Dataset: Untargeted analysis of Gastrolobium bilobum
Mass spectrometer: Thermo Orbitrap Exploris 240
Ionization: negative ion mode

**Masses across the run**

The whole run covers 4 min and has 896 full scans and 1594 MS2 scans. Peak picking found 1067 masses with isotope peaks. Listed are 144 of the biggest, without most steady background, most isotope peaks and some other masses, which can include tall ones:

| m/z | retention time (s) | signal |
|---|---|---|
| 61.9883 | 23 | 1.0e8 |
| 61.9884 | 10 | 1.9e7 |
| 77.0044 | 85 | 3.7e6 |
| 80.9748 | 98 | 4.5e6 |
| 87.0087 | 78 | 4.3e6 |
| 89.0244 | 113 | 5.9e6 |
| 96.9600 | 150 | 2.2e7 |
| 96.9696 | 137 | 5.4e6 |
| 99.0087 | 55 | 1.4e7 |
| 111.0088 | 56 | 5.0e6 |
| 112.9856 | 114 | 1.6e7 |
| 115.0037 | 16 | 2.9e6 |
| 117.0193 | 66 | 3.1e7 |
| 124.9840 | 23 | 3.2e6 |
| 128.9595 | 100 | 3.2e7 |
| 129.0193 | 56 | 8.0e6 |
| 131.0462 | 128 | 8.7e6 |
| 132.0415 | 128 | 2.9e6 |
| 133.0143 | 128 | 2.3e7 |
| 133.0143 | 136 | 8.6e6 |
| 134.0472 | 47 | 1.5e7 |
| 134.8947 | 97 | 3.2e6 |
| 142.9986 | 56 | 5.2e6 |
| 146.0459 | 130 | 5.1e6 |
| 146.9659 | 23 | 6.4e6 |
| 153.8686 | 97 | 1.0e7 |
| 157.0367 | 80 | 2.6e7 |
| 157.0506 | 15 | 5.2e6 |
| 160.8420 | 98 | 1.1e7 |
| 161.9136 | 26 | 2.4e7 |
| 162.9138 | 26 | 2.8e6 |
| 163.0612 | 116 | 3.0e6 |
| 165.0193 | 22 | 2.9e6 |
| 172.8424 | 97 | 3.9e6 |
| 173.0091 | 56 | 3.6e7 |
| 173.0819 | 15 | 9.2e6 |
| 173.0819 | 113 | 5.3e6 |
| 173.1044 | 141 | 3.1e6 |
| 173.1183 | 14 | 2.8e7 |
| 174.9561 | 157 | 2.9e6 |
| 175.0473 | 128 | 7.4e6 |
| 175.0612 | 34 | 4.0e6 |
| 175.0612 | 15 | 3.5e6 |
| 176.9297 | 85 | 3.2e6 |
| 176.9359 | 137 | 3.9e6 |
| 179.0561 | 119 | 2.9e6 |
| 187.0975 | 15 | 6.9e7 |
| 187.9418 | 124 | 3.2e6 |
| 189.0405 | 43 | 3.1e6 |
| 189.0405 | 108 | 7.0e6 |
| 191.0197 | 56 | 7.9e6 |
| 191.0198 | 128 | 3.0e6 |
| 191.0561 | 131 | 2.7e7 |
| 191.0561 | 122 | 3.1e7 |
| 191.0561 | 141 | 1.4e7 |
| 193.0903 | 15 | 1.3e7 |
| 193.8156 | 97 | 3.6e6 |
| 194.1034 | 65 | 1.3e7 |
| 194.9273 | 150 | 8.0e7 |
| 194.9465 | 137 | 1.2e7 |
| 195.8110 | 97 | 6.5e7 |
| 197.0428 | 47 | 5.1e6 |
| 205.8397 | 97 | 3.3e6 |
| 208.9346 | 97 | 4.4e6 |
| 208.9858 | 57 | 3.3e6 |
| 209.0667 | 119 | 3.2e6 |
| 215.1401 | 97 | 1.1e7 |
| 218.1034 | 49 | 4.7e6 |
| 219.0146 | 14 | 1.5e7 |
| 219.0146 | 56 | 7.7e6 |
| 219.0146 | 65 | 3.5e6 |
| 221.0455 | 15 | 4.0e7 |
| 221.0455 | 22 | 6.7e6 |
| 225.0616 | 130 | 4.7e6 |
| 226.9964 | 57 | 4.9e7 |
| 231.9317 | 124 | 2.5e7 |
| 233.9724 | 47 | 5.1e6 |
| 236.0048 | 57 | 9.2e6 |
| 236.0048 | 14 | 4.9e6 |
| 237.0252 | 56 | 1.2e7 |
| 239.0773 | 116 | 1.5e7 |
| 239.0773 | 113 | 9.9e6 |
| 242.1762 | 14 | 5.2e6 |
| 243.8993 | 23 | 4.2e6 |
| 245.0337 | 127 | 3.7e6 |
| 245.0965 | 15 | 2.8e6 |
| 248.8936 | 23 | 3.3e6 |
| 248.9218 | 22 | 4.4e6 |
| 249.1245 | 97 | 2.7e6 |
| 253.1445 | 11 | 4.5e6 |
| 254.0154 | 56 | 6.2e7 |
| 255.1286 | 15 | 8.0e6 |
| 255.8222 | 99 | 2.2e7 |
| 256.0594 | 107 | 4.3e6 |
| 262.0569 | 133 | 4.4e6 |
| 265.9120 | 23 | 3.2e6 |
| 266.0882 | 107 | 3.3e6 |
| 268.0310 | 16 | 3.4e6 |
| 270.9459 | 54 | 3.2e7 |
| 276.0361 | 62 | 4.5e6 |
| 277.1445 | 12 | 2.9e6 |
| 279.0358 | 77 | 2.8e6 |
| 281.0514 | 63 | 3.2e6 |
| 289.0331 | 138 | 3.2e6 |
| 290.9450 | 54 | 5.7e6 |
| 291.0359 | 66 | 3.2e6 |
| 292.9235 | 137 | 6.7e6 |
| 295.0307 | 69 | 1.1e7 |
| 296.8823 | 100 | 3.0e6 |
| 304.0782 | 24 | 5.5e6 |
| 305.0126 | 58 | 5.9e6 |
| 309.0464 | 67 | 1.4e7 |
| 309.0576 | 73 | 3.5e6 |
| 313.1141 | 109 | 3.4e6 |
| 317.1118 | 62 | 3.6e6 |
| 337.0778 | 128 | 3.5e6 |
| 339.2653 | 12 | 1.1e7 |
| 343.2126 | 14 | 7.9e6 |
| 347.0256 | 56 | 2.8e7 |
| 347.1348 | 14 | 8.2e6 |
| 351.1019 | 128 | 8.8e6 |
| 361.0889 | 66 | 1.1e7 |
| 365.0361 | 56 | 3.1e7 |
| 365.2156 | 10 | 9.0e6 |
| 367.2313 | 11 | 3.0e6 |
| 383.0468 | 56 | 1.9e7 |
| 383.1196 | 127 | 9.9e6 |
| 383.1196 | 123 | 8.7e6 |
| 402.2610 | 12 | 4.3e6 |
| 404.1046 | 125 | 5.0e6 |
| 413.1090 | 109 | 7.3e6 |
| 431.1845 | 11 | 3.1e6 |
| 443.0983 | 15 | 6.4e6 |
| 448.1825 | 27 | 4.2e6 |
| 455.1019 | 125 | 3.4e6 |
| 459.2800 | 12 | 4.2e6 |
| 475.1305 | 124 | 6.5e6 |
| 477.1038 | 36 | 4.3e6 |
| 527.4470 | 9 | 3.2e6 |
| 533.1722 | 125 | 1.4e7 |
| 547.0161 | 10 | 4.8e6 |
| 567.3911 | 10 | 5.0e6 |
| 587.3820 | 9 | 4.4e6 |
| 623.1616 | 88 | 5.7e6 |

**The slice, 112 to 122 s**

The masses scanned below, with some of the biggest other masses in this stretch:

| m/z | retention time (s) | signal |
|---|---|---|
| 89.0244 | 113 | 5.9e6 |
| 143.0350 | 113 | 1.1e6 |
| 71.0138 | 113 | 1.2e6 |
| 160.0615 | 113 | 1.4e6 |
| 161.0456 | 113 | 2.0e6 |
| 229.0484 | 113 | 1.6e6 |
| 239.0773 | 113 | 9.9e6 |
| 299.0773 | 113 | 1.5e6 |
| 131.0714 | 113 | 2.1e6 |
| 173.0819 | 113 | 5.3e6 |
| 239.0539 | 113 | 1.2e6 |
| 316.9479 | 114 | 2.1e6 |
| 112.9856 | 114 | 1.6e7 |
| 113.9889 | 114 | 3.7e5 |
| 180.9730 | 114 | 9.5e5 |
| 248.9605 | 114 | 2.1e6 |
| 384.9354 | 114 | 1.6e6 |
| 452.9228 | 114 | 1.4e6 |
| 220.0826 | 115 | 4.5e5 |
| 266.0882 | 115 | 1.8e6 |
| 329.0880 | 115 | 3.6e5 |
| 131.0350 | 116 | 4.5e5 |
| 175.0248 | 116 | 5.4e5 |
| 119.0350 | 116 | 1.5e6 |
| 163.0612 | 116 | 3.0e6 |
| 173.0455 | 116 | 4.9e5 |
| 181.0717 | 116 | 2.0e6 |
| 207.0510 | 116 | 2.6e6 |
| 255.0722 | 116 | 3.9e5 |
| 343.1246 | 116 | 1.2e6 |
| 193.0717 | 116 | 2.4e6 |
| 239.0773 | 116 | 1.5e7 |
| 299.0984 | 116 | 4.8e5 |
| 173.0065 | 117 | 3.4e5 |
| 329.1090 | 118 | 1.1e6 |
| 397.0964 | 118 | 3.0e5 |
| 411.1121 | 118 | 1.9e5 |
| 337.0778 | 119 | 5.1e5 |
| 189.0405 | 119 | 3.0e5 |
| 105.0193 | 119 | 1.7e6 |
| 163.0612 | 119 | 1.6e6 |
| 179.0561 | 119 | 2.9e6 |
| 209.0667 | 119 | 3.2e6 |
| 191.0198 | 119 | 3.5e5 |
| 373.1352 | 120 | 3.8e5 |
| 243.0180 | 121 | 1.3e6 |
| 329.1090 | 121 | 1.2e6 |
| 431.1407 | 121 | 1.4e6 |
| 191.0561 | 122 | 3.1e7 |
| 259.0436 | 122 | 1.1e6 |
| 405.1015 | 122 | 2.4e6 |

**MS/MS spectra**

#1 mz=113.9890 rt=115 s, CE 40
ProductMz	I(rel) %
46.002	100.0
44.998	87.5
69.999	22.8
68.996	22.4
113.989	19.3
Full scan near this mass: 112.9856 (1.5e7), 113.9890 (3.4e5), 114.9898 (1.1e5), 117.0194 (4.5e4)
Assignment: Tentative composition C2F3O2-. The selected precursor is its M+1 isotope peak.

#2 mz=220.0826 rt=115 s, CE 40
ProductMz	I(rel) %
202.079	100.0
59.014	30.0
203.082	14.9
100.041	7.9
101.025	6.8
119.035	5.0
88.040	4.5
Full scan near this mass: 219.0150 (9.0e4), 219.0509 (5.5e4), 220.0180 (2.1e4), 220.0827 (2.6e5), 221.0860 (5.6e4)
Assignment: Ion formula C8H14NO6-; adduct and structure open. Some main peaks are unassigned, so the spectrum may be mixed.

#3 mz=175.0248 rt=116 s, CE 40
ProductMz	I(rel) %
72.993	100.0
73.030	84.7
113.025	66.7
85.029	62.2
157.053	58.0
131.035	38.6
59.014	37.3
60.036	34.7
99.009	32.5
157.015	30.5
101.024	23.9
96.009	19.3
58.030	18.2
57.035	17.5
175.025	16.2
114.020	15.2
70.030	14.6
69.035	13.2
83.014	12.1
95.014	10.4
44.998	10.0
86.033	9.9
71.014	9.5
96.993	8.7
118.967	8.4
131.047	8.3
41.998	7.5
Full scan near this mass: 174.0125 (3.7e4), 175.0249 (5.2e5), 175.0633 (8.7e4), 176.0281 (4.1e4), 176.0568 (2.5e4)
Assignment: Ion formula C6H7O6-; adduct and structure open.
Peak formulas, by exact mass:
  44.998 = CHO2- loss of C5H6O4
  57.035 = C3H5O- loss of C3H2O5
  59.014 = C2H3O2- loss of C4H4O4
  69.035 = C4H5O- loss of C2H2O5
  71.014 = C3H3O2- loss of C3H4O4
  72.993 = C2HO3- loss of C4H6O3
  73.030 = C3H5O2- loss of C3H2O4
  83.014 = C4H3O2- loss of C2H4O4
  85.029 = C4H5O2- loss of C2H2O4
  95.014 = C5H3O2- loss of CH4O4
  96.993 = C4HO3- loss of C2H6O3
  99.009 = C4H3O3- loss of C2H4O3
  101.024 = C4H5O3- loss of C2H2O3
  113.025 = C5H5O3- loss of CH2O3
  131.035 = C5H7O4- loss of CO2
  157.015 = C6H5O5- loss of H2O
  175.025 = precursor

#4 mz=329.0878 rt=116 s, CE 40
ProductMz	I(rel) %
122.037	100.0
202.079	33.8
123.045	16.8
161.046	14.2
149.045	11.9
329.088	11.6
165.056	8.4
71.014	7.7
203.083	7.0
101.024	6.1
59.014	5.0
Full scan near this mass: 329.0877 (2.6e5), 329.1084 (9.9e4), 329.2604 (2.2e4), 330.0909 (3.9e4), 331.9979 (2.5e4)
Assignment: C14H17O9-; most likely C14H18O9 as [M-H]-. No structure assigned. Class: Organooxygen compounds.
Peak formulas, by exact mass:
  59.014 = C2H3O2-
  71.014 = C3H3O2-
  101.024 = C4H5O3-
  122.037 = C7H6O2-•
  123.045 = C7H7O2-
  149.045 = C5H9O5- loss of C9H8O4
  161.046 = C6H9O5- loss of C8H8O4
  165.056 = C9H9O3- loss of C5H8O6
  329.088 = precursor

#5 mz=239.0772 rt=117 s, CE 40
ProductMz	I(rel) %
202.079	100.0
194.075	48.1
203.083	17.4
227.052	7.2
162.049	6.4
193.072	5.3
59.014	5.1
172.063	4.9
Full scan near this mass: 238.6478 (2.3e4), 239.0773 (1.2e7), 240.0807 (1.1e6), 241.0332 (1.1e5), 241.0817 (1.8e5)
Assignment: Tentative composition C8H15O8-. Some main peaks are unassigned, so the spectrum may be mixed.

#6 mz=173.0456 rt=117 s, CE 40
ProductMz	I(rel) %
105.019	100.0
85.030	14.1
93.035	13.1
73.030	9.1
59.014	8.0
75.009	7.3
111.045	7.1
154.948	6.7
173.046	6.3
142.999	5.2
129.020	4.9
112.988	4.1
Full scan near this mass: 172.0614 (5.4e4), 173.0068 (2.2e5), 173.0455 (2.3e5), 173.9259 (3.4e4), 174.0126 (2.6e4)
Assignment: C7H9O5-; most likely C7H10O5 as [M-H]-. No structure assigned.
Peak formulas, by exact mass:
  59.014 = C2H3O2- loss of C5H6O3
  73.030 = C3H5O2- loss of C4H4O3
  75.009 = C2H3O3- loss of C5H6O2
  85.030 = C4H5O2- loss of C3H4O3
  93.035 = C6H5O- loss of CH4O4
  105.019 = C3H5O4- loss of C4H4O
  111.045 = C6H7O2- loss of CH2O3
  112.988 = C4HO4- loss of C3H8O
  129.020 = C5H5O4- loss of C2H4O
  142.999 = C5H3O5- loss of C2H6
  173.046 = precursor
Structure candidates for C7H10O5 [M-H]-, most likely first:
  2,3-dihydroxypropanoyl (E)-but-2-enoate, CC=CC(=O)OC(=O)C(O)CO 29%
  3-oxobut-1-en-2-yl 2,3-dihydroxypropanoate, C=C(OC(=O)C(O)CO)C(C)=O 8%
  shikimic acid, O=C(O)C1=CC(O)C(O)C(O)C1 8%
  3-but-2-enoyloxy-2-hydroxypropanoic acid, CC=CC(=O)OCC(O)C(=O)O 6%
  2-but-2-enoylperoxypropanoic acid, CC=CC(=O)OOC(C)C(=O)O 4%
  other 45%

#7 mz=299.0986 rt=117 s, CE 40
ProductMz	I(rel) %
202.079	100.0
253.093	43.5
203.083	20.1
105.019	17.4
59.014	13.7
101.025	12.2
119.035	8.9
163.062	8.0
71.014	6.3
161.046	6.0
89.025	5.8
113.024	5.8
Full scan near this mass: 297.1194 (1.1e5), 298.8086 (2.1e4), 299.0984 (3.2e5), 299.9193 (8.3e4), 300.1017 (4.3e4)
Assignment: Ion formula C10H19O10-; adduct and structure open. Some main peaks are unassigned, so the spectrum may be mixed.

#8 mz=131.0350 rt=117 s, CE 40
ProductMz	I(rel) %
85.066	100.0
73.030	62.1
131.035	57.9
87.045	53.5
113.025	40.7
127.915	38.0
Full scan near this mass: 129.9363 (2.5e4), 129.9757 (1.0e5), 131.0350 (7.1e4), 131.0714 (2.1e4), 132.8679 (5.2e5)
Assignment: Comes out with scan 3, whose fragments include this mass, so it may be a piece formed before the scan. Going by this scan only: C5H7O4-; most likely C5H8O4 as [M-H]-. No structure assigned.
Peak formulas, by exact mass:
  73.030 = C3H5O2- loss of C2H2O2
  87.045 = C4H7O2- loss of CO2
  113.025 = C5H5O3- loss of H2O
  131.035 = precursor
Structure candidates for C5H8O4 [M-H]-, most likely first:
  3-hydroxy-2-methyl-4-oxobutanoic acid, CC(C(=O)O)C(O)C=O 37%
  Glutaric acid, O=C(O)CCCC(=O)O 7%
  other 56%

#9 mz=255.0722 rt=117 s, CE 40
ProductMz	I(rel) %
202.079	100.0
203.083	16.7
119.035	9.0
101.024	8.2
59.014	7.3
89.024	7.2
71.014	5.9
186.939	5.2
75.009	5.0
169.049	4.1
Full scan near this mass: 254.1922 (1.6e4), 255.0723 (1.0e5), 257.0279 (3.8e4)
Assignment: Ion formula C8H15O9-; adduct and structure open. This ion alone may not settle the call. Some main peaks are unassigned, so the spectrum may be mixed.

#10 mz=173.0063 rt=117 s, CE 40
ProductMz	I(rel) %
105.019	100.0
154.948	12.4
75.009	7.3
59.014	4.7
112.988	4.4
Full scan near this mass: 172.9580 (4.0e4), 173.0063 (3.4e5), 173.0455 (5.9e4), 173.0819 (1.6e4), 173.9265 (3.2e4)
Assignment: Probably not a sample metabolite as such: salt cluster ion, C4H6O6Na-.

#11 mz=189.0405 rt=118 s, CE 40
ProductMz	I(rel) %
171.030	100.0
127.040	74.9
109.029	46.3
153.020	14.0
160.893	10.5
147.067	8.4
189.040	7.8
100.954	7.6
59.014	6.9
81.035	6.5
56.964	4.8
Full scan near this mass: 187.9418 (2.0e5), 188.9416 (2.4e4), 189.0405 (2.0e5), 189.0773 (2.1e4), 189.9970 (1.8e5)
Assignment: Ion formula C7H9O6-; adduct and structure open.
Peak formulas, by exact mass:
  59.014 = C2H3O2- loss of C5H6O4
  81.035 = C5H5O- loss of C2H4O5
  109.029 = C6H5O2- loss of CH4O4
  127.040 = C6H7O3- loss of CH2O3
  153.020 = C7H5O4- loss of 2 H2O
  171.030 = C7H7O5- loss of H2O
  189.040 = precursor

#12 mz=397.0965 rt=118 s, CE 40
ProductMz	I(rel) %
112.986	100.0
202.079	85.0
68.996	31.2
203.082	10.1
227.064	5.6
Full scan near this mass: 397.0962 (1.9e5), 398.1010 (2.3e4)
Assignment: Ion formula C12H22NaO13-; adduct and structure open. This ion alone may not settle the call.
Peak formulas, by exact mass:
  68.996 = CH2NaO2-
  112.986 = C2H2NaO4-

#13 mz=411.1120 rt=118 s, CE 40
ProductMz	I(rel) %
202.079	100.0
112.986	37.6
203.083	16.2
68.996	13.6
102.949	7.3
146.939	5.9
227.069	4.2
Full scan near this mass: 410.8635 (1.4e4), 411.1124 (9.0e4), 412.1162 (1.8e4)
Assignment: Tentative composition C13H24NaO13-. This ion alone may not settle the call. Some main peaks are unassigned, so the spectrum may be mixed.

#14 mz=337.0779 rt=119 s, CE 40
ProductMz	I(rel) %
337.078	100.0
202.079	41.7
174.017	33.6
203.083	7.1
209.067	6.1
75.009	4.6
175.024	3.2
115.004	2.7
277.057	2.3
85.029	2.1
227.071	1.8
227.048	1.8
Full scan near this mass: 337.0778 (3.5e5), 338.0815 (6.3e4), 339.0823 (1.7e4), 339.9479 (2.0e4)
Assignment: Tentative composition C12H17O11-.

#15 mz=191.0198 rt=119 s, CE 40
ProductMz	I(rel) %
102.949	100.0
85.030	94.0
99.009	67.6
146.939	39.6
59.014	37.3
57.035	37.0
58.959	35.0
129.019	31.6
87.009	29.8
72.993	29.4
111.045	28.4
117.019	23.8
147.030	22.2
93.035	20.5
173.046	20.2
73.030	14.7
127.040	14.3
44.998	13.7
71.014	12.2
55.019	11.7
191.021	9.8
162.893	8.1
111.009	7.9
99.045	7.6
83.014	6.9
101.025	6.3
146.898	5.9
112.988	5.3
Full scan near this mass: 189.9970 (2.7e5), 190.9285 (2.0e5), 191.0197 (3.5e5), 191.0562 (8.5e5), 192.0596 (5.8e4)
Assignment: C6H7O7-; most likely C6H8O7 as [M-H]-. No structure assigned. The spectrum may be mixed.
Peak formulas, by exact mass:
  44.998 = CHO2- loss of C5H6O5
  55.019 = C3H3O- loss of C3H4O6
  57.035 = C3H5O- loss of C3H2O6
  59.014 = C2H3O2- loss of C4H4O5
  71.014 = C3H3O2- loss of C3H4O5
  72.993 = C2HO3- loss of C4H6O4
  73.030 = C3H5O2- loss of C3H2O5
  83.014 = C4H3O2- loss of C2H4O5
  85.030 = C4H5O2- loss of C2H2O5
  87.009 = C3H3O3- loss of C3H4O4
  99.009 = C4H3O3- loss of C2H4O4
  101.025 = C4H5O3- loss of C2H2O4
  111.009 = C5H3O3- loss of CH4O4
  112.988 = C4HO4- loss of C2H6O3
  117.019 = C4H5O4- loss of C2H2O3
  129.019 = C5H5O4- loss of CH2O3
  147.030 = C5H7O5- loss of CO2
  191.021 = precursor
Structure candidates for C6H8O7 [M-H]-, most likely first:
  2,5-didehydro-gluconic acid, O=C(O)C(=O)C(O)C(O)C(=O)CO 13%
  Citric acid, O=C(O)CC(O)(CC(=O)O)C(=O)O 13%
  Glucaro-1,4-lactone, O=C1OC(C(O)C(=O)O)C(O)C1O 9%
  3-hydroxypropane-1,1,3-tricarboxylic acid, O=C(O)C(O)CC(C(=O)O)C(=O)O 7%
  other 58%

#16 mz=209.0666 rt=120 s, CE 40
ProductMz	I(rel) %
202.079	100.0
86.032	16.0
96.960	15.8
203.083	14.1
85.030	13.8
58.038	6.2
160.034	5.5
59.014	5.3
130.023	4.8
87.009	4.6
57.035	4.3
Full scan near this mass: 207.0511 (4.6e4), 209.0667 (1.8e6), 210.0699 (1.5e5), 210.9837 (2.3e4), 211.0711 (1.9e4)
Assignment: Tentative composition C7H13O7-. Some main peaks are unassigned, so the spectrum may be mixed.

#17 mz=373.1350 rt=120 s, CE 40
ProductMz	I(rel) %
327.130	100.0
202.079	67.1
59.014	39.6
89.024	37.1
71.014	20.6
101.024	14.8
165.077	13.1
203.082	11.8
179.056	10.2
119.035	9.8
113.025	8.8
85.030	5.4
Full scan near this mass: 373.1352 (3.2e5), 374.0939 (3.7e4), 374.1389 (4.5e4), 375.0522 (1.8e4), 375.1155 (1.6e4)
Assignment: Ion formula C13H25O12-; adduct and structure open. Class: Fatty Acyls.
Peak formulas, by exact mass:
  59.014 = C2H3O2-
  71.014 = C3H3O2-
  85.030 = C4H5O2-
  89.024 = C3H5O3-
  101.024 = C4H5O3-
  113.025 = C5H5O3-
  119.035 = C4H7O4-
  165.077 = C6H13O5-
  179.056 = C6H11O6- loss of C7H14O6
  327.130 = C12H23O10- loss of CH2O2

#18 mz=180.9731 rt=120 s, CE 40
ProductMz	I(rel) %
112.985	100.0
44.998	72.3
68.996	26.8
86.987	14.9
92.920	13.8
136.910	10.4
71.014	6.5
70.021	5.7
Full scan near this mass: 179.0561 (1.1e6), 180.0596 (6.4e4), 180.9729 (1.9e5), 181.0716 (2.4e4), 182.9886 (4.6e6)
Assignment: Likely Trifluoroacetic acid, O=C(O)C(F)(F)F (C2HF3O2, [M-H+HCOONa]-). This ion alone may not settle the call.
Peak formulas, by exact mass:
  44.998 = CHO2- loss of C2F3NaO2
  68.996 = CF3- loss of C2HNaO4
  86.987 = CHFNaO2- loss of C2F2O2
  112.985 = C2F3O2- loss of CHNaO2

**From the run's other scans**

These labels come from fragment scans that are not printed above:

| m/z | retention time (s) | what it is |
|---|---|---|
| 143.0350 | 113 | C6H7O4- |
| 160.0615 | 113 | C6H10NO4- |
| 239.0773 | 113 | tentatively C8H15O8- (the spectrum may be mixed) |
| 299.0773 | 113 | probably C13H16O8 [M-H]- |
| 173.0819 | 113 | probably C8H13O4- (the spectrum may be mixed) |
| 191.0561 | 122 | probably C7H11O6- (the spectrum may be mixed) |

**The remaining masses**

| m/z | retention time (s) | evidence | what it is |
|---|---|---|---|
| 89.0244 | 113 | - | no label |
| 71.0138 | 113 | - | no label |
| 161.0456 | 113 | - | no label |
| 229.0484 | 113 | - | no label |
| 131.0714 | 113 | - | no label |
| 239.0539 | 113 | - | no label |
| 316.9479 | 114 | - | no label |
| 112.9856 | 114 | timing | probably [M-H]- of the molecule that gives 180.9730 (likely Trifluoroacetic acid), usually a lab contaminant |
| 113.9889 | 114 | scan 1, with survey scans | probably an isotope peak of 112.9856 |
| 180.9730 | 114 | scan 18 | likely Trifluoroacetic acid, C2HF3O2 [M-H+HCOONa]-, usually a lab contaminant |
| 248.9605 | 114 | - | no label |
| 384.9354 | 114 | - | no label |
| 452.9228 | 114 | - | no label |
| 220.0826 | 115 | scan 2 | probably C8H14NO6- (the spectrum may be mixed) |
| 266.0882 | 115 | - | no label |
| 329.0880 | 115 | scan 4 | probably C14H18O9 [M-H]- |
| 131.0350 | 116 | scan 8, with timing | C5H7O4-, probably an in-source fragment of the molecule that gives 175.0248 (C6H7O6-) |
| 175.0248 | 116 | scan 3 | C6H7O6- |
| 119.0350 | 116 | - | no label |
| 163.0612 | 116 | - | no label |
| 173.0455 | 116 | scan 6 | probably C7H10O5 [M-H]- |
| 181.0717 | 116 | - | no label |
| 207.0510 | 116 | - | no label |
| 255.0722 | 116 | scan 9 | probably C8H15O9- (the spectrum may be mixed) |
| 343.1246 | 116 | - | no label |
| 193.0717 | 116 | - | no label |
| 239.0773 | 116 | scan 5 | tentatively C8H15O8- (the spectrum may be mixed) |
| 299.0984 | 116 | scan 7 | probably C10H19O10- (the spectrum may be mixed) |
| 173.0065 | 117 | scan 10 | probably a salt cluster ion |
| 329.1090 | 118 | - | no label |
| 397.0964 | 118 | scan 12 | probably C12H22NaO13- |
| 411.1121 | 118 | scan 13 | tentatively C13H24NaO13- (the spectrum may be mixed) |
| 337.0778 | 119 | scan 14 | tentatively C12H17O11- |
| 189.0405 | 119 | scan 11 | C7H9O6- |
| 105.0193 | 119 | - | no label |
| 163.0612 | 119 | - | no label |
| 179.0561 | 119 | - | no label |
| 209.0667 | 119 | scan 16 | tentatively C7H13O7- (the spectrum may be mixed) |
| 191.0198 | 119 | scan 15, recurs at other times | probably C6H8O7 [M-H]- (the spectrum may be mixed) (perhaps background, or a peak's tail) |
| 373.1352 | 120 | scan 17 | C13H25O12- |
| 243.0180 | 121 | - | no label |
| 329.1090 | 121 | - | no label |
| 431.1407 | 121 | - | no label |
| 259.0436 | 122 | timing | probably [M-H+HCOONa]- of the molecule that gives 191.0561 (C7H12O6) |
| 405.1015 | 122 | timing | probably [2M+Na-2H]- of the molecule that gives 191.0561 (C7H12O6) |

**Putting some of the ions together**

- At 114 s, 2 masses probably come from one molecule, likely Trifluoroacetic acid (C2HF3O2), usually a lab contaminant: 180.9730 [M-H+HCOONa]- and 112.9856 [M-H]-.
- At 122 s, 3 masses probably come from one molecule, C7H12O6: 191.0561 [M-H]-, 259.0436 [M-H+HCOONa]- and 405.1015 [2M+Na-2H]-.